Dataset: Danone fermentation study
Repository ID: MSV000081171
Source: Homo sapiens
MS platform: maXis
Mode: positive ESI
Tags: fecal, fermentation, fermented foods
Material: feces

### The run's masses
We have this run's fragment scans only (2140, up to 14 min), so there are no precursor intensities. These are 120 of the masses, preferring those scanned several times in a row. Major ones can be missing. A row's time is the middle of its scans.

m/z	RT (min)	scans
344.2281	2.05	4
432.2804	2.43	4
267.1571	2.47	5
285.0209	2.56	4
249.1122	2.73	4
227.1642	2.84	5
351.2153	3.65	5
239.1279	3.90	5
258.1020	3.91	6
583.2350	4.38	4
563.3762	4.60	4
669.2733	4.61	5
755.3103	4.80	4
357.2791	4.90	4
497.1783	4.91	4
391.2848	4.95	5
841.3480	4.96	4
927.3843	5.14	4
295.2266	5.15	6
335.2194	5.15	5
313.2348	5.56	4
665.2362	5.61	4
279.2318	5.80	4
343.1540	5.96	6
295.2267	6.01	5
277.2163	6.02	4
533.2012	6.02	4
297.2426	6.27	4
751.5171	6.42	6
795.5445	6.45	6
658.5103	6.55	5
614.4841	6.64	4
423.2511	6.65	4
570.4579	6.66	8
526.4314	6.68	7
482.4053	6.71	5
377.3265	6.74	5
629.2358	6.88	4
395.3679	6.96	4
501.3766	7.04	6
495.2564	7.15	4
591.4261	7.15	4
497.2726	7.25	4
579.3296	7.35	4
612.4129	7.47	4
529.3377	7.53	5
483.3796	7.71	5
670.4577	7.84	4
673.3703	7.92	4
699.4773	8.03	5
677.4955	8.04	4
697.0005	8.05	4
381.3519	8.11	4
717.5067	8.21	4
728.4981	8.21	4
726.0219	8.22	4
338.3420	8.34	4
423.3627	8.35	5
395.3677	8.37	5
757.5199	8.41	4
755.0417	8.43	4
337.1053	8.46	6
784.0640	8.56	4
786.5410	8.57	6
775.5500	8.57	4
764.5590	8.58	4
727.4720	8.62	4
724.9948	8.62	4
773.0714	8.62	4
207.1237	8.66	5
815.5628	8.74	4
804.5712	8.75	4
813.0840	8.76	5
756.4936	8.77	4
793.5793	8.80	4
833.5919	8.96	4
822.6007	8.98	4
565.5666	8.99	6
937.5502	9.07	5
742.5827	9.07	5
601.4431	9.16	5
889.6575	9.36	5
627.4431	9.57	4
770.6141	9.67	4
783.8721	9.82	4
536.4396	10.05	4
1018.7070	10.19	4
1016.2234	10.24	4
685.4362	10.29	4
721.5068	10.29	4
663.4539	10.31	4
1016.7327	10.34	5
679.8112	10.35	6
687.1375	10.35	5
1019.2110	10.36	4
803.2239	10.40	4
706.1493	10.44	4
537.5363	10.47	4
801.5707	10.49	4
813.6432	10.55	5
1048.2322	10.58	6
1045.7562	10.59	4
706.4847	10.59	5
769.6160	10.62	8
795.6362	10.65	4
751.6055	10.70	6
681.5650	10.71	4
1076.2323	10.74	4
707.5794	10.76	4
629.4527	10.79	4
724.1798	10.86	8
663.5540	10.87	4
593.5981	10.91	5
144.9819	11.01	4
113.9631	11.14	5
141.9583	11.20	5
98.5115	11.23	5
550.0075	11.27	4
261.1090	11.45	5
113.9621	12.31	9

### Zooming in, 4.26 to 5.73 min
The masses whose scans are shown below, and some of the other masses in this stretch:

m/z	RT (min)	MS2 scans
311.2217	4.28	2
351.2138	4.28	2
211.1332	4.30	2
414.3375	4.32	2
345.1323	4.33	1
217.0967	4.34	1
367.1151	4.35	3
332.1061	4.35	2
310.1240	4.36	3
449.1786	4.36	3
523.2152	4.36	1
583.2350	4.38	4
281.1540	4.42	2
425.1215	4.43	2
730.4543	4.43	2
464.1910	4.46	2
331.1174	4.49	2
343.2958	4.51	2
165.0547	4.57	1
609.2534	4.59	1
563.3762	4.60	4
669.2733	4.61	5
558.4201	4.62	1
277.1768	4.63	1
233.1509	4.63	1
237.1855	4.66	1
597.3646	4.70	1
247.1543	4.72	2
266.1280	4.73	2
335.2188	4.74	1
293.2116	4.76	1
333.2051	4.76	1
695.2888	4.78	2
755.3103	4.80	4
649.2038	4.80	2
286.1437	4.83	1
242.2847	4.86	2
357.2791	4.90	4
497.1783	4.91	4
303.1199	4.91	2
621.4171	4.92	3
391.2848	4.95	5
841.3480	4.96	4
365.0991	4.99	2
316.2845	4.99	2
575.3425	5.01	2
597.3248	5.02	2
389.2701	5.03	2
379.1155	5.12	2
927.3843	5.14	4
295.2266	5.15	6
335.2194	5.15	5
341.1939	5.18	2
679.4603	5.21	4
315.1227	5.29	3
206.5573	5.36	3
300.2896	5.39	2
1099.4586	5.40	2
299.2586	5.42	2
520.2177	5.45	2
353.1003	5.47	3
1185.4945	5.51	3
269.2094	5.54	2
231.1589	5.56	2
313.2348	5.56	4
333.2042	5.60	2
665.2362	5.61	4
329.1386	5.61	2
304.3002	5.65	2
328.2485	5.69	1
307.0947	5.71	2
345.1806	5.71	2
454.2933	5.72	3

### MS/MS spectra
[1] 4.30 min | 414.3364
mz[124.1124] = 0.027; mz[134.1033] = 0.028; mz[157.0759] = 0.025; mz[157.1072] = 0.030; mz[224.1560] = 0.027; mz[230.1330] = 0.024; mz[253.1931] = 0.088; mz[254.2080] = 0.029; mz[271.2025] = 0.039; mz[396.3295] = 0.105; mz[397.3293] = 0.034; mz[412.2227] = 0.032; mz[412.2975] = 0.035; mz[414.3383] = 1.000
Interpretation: Best ion formula, uncertain: C27H44NO2+.

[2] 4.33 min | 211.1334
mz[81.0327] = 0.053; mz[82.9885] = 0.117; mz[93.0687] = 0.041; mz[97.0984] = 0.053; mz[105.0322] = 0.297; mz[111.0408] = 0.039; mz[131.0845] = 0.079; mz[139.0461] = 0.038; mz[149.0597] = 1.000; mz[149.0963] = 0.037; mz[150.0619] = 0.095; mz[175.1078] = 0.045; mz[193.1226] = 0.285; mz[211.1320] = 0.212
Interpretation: Ion C12H19O3+, likely [M+H]+ of C12H18O3; structure open. A better scan would help confirm this.
Peak formulas, by exact mass:
- m/z 81.0327 C5H5O+
- m/z 93.0687 C7H9+
- m/z 131.0845 C10H11+
- m/z 149.0597 C9H9O2+
- m/z 193.1226 C12H17O2+
- m/z 211.1320 precursor

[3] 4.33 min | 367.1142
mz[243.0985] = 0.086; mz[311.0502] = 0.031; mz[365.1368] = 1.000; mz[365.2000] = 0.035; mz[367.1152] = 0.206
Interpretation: Best ion formula, uncertain: C19H20NaO6+. A better scan would help confirm this. Some main peaks are unassigned, so the spectrum may be mixed.

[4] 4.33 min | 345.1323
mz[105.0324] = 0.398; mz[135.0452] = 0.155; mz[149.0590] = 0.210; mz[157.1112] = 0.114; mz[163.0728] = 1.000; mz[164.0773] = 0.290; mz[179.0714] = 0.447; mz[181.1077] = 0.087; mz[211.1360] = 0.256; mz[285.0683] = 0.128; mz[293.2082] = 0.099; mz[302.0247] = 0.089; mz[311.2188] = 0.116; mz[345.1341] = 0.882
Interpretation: Best ion formula, uncertain: C19H21O6+. A better scan would help confirm this.

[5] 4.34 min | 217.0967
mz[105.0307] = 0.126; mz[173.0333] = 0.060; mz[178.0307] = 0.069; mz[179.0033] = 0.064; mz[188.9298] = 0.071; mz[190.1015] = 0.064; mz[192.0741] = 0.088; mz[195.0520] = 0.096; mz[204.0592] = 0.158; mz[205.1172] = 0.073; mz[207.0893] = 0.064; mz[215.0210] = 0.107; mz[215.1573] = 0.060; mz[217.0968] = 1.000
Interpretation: Best ion formula, uncertain: C12H13N2O2+. A better scan would help confirm this.

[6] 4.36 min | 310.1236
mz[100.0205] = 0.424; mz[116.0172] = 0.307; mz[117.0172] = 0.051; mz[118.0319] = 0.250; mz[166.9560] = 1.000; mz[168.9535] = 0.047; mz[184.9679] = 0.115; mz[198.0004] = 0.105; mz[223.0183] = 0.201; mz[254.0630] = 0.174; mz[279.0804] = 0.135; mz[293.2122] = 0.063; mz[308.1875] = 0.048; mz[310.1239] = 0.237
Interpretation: Ion C12H25NO4PS+, likely [M+H]+ of C12H24NO4PS; structure open.
Peak formulas, by exact mass:
- m/z 100.0205 C4H6NS+
- m/z 116.0172 C4H6NOS+
- m/z 118.0319 C4H8NOS+
- m/z 166.9560 C3H4O4PS+
- m/z 223.0183 C7H12O4PS+
- m/z 279.0804 C11H20O4PS+
- m/z 310.1239 precursor

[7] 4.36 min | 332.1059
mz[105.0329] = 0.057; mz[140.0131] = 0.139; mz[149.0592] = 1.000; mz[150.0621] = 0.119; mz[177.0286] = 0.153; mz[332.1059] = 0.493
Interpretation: Appears at about the same time as scan 6, and together they fit one molecule, C12H24NO4PS, as [M+H]+ there and [M+Na]+ here. From this scan alone: Ion C18H19ClNO3+, likely [M+H]+ of C18H18ClNO3; structure open. A better scan would help confirm this.
Peak formulas, by exact mass:
- m/z 105.0329 C7H5O+
- m/z 149.0592 C9H9O2+
- m/z 332.1059 precursor

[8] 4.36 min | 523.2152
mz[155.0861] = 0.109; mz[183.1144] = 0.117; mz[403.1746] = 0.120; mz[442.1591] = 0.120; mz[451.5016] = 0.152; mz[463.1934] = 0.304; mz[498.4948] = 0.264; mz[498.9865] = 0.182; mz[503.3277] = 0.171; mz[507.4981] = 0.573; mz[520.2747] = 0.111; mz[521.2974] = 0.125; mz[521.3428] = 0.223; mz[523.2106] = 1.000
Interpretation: Precursor loses C2H4O2 to 463.1934. Small ions: 155.0861 C12H11+.

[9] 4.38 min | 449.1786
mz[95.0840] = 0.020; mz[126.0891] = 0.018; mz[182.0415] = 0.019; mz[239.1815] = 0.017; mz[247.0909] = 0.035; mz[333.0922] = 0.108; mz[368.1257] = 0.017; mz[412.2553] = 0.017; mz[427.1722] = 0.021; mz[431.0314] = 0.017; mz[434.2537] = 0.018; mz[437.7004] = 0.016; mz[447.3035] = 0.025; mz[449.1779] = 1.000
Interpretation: Best ion formula, uncertain: C21H30NaO9+. A better scan would help confirm this.

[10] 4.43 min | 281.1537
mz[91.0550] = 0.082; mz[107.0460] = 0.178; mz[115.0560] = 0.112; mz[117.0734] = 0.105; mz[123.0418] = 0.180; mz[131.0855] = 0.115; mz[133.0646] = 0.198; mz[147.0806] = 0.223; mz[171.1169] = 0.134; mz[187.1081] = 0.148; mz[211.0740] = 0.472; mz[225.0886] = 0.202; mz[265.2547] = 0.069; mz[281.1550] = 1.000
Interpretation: Small ions: 171.1169 C13H15+, 131.0855 C10H11+, 91.0550 C7H7+. Often a marker: 91.0550 (benzyl or tropylium); isomers are possible.

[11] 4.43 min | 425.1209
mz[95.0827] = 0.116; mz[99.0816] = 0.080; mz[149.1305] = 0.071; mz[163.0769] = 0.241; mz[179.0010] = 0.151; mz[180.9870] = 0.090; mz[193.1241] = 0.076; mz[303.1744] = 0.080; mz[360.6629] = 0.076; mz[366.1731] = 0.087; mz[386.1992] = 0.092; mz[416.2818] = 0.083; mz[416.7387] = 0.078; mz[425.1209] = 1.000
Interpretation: Best ion formula, uncertain: C21H22NaO8+. A better scan would help confirm this.

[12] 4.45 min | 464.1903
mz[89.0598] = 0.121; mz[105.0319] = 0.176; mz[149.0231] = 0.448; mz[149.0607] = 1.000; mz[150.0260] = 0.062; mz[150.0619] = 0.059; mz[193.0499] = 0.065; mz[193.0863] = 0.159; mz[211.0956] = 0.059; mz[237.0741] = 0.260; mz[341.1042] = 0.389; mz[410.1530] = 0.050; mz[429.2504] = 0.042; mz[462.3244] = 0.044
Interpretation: Best ion formula, uncertain: C23H30NO9+. A better scan would help confirm this.

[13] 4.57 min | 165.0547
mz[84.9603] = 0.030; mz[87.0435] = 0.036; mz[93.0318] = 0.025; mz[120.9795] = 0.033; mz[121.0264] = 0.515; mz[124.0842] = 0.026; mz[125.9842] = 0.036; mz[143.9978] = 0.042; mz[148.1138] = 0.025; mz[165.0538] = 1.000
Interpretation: The ion is C9H9O3+. A better scan would help confirm this.

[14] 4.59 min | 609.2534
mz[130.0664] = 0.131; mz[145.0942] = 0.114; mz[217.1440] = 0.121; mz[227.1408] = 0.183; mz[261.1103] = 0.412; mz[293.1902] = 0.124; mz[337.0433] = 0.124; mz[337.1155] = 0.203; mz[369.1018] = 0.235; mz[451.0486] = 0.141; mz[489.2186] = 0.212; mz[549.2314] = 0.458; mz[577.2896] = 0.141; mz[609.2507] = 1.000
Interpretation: Best ion formula, uncertain: C28H42NaO13+. A better scan would help confirm this.

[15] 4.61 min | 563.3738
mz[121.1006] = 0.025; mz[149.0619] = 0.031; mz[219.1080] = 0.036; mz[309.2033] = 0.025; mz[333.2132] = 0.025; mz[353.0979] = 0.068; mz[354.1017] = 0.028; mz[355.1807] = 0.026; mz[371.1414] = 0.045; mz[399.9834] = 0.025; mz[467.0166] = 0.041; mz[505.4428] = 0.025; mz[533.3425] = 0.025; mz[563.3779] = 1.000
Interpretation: Best ion formula, uncertain: C27H56NaO10+. This ion alone may not settle the call.

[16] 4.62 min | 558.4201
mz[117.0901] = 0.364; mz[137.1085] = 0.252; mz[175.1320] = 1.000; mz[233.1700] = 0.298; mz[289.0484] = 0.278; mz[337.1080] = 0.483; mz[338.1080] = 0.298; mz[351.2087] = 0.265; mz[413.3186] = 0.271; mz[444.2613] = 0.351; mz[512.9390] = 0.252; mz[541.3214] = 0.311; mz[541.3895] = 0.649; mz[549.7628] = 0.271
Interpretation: Best ion formula, uncertain: C27H60NO10+. This ion alone may not settle the call. Some main peaks are unassigned, so the spectrum may be mixed.

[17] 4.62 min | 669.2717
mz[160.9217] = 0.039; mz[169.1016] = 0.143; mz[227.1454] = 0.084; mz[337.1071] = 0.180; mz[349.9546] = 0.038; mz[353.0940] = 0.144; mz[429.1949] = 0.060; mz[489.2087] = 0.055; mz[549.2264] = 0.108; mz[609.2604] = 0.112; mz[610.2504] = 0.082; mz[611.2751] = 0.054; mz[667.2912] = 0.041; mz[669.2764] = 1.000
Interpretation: Precursor loses C6H12O6 to 489.2087. Small ions: 169.1016 C13H13+.

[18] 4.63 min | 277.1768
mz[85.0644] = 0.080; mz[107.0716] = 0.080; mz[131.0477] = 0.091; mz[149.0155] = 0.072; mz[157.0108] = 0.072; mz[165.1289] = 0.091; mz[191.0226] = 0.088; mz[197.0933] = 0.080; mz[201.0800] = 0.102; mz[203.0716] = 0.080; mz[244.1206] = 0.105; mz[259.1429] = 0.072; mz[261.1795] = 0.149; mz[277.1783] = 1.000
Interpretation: Best ion formula, uncertain: C15H26NaO3+. A better scan would help confirm this.

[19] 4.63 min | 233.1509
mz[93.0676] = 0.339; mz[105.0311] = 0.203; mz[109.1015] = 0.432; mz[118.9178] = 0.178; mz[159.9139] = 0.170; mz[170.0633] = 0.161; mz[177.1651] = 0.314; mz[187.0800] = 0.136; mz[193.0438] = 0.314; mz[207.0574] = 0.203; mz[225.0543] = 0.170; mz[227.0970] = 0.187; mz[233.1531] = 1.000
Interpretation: Best ion formula, uncertain: C13H22NaO2+.

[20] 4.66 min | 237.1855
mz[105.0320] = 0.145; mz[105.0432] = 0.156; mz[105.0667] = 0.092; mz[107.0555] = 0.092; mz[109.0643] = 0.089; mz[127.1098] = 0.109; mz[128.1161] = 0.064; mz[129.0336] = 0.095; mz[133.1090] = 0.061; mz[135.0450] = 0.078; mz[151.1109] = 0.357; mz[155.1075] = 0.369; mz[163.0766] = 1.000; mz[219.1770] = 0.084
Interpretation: Best ion formula, uncertain: C15H25O2+. Some main peaks are unassigned, so the spectrum may be mixed.

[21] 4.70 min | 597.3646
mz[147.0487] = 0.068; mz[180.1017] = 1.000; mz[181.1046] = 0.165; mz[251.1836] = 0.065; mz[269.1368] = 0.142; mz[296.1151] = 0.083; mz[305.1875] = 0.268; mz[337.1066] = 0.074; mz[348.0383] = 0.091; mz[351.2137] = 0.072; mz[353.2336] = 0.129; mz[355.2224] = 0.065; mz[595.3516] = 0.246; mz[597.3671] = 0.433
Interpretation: Likely Stercobilinogen, CCC1C(=O)NC(Cc2[nH]c(Cc3[nH]c(CC4NC(=O)C(C)C4CC)c(C)c3CCC(=O)O)c(CCC(=O)O)c2C)C1C (C33H48N4O6, [M+H]+).
Peak formulas, by exact mass:
- m/z 180.1017 C10H14NO2+
- m/z 251.1836 C12H27O5+
- m/z 269.1368 C14H21O5+
- m/z 337.1066 C20H17O5+
- m/z 353.2336 C21H29N4O+
- m/z 355.2224 C18H31N2O5+
- m/z 597.3671 precursor
Ranked candidates for C33H48N4O6 [M+H]+:
- Stercobilinogen, CCC1C(=O)NC(Cc2[nH]c(Cc3[nH]c(CC4NC(=O)C(C)C4CC)c(C)c3CCC(=O)O)c(CCC(=O)O)c2C)C1C 0.72
- none of these 0.28

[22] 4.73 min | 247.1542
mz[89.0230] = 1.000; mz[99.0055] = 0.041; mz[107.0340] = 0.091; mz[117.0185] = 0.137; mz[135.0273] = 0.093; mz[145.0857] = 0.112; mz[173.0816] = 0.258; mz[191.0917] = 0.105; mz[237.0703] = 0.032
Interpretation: Best ion formula, uncertain: C12H23O5+. A better scan would help confirm this.
Peak formulas, by exact mass:
- m/z 89.0230 C3H5O3+
- m/z 107.0340 C3H7O4+
- m/z 117.0185 C4H5O4+
- m/z 145.0857 C7H13O3+
- m/z 191.0917 C8H15O5+
Ranked candidates for C12H22O5 [M+H]+:
- butyl 2-(2-butoxy-2-oxoethoxy)acetate, CCCCOC(=O)COCC(=O)OCCCC 0.21
- dibutyl (s)-malate, CCCCOC(=O)CC(O)C(=O)OCCCC 0.06
- none of these 0.73

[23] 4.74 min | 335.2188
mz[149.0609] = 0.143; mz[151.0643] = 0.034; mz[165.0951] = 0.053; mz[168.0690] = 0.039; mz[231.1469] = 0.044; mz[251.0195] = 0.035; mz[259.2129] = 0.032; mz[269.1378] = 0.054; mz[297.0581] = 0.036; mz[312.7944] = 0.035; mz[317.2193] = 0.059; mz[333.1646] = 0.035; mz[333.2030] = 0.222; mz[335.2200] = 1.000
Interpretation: Best ion formula, uncertain: C18H32NaO4+.

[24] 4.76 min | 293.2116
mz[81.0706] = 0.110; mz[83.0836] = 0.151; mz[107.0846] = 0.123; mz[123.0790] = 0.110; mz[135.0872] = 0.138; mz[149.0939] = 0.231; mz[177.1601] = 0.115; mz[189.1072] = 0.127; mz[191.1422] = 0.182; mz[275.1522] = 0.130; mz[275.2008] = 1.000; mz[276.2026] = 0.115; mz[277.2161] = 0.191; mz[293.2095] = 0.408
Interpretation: The ion is C18H29O3+.

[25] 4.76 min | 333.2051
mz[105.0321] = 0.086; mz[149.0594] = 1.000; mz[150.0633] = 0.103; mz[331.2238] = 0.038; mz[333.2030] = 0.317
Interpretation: The ion is C20H29O4+. A better scan would help confirm this.
Peak formulas, by exact mass:
- m/z 149.0594 C9H9O2+
- m/z 333.2030 precursor

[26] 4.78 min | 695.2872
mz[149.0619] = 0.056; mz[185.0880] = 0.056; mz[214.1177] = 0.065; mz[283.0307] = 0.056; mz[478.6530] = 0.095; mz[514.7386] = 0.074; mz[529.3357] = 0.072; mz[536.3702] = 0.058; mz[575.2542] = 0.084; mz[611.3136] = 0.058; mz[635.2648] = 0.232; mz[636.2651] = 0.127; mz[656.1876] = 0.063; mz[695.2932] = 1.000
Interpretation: Precursor loses C2H4O2 to 635.2648.

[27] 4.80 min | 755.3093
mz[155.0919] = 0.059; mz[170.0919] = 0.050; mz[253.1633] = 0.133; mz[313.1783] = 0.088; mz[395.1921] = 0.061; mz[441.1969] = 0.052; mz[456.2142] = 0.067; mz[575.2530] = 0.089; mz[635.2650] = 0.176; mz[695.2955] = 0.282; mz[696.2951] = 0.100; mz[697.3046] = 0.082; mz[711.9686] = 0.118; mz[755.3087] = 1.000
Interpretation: Best ion formula, uncertain: C34H52NaO17+. A better scan would help confirm this.
Peak formulas, by exact mass:
- m/z 253.1633 C11H25O6+
- m/z 395.1921 C17H31O10+
- m/z 441.1969 C18H33O12+
- m/z 755.3087 precursor

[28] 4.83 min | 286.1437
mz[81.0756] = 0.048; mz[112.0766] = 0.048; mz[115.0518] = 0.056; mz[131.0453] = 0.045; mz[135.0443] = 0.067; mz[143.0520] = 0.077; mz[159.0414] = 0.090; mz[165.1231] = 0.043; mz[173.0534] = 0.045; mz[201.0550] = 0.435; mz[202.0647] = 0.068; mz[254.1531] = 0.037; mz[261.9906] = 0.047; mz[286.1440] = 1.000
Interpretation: [M+H]+ of C17H19NO3; best candidate, uncertain: Piperine, O=C(C=CC=Cc1ccc2c(c1)OCO2)N1CCCCC1. Class: Benzodioxoles.
Peak formulas, by exact mass:
- m/z 135.0443 C8H7O2+
- m/z 201.0550 C12H9O3+
- m/z 202.0647 C15H8N+
- m/z 286.1440 precursor
Ranked candidates for C17H19NO3 [M+H]+:
- Piperine, O=C(C=CC=Cc1ccc2c(c1)OCO2)N1CCCCC1 0.58
- CC1CCCN1C(=O)C=CC=Cc1ccc2c(c1)OCO2 0.05
- O=C(C=CC=CC1=CC2=CCOC2=CO1)N1CCCCC1 0.03
- none of these 0.34

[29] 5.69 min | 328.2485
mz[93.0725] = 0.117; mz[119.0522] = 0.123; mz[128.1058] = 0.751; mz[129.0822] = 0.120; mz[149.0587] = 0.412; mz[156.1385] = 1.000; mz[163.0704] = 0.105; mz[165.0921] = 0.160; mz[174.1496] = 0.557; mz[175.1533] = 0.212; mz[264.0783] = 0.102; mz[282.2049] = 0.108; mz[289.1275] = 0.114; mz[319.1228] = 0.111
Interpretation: Best ion formula, uncertain: C18H34NO4+.
Peak formulas, by exact mass:
- m/z 128.1058 C7H14NO+
- m/z 149.0587 C9H9O2+
- m/z 156.1385 C9H18NO+
- m/z 282.2049 C16H28NO3+

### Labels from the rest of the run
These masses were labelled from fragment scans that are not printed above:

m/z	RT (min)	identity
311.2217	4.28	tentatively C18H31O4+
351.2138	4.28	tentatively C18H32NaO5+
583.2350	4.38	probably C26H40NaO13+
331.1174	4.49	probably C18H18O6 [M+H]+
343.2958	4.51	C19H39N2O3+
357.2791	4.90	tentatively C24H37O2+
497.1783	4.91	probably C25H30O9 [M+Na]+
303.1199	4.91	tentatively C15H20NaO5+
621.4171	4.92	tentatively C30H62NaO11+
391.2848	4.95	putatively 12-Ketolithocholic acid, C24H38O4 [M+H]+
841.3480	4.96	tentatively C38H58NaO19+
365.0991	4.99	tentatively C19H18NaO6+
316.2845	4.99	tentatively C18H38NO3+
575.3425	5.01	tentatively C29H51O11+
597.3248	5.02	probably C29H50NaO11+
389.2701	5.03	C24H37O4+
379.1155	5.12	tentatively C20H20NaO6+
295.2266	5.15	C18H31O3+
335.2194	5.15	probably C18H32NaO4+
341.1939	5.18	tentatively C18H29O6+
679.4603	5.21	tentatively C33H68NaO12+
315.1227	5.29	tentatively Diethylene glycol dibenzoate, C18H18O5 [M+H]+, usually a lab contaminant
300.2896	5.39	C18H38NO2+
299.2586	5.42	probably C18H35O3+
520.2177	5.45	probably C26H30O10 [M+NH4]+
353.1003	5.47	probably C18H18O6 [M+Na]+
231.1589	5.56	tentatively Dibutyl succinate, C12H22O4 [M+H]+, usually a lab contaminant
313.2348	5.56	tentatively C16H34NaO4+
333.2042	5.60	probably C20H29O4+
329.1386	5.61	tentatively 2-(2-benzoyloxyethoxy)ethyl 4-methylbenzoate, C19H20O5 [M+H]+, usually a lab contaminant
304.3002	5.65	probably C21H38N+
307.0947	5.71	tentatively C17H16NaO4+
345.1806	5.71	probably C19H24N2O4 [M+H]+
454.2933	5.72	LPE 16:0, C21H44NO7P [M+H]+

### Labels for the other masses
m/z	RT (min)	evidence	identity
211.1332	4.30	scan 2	probably C12H18O3 [M+H]+
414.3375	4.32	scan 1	tentatively C27H44NO2+
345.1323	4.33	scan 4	tentatively C19H21O6+
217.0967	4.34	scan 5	tentatively C12H13N2O2+
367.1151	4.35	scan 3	tentatively C19H20NaO6+ (the spectrum may be mixed)
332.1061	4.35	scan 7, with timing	probably C18H18ClNO3 [M+H]+, though it may just be [M+Na]+ of the molecule that gives 310.1240 (C12H24NO4PS)
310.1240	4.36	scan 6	probably C12H24NO4PS [M+H]+
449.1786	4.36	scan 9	tentatively C21H30NaO9+
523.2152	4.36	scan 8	no label
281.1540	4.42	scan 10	no label
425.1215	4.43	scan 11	tentatively C21H22NaO8+
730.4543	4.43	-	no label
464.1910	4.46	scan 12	tentatively C23H30NO9+
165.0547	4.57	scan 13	probably C9H9O3+
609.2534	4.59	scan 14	tentatively C28H42NaO13+
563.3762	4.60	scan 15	tentatively C27H56NaO10+
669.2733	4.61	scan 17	no label
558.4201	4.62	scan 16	tentatively C27H60NO10+ (the spectrum may be mixed)
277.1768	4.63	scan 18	tentatively C15H26NaO3+
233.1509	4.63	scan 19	tentatively C13H22NaO2+
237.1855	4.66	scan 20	tentatively C15H25O2+ (the spectrum may be mixed)
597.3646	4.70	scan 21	likely Stercobilinogen, C33H48N4O6 [M+H]+
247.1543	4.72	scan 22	tentatively C12H23O5+
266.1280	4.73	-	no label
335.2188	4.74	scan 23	tentatively C18H32NaO4+
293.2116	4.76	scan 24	probably C18H29O3+
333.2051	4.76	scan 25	probably C20H29O4+
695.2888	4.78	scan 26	no label
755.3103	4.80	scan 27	tentatively C34H52NaO17+
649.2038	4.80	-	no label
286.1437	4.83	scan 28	tentatively Piperine, C17H19NO3 [M+H]+
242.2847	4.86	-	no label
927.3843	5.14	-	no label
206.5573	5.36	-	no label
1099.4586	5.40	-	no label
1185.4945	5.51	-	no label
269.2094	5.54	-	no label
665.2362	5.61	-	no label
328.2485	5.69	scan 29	tentatively C18H34NO4+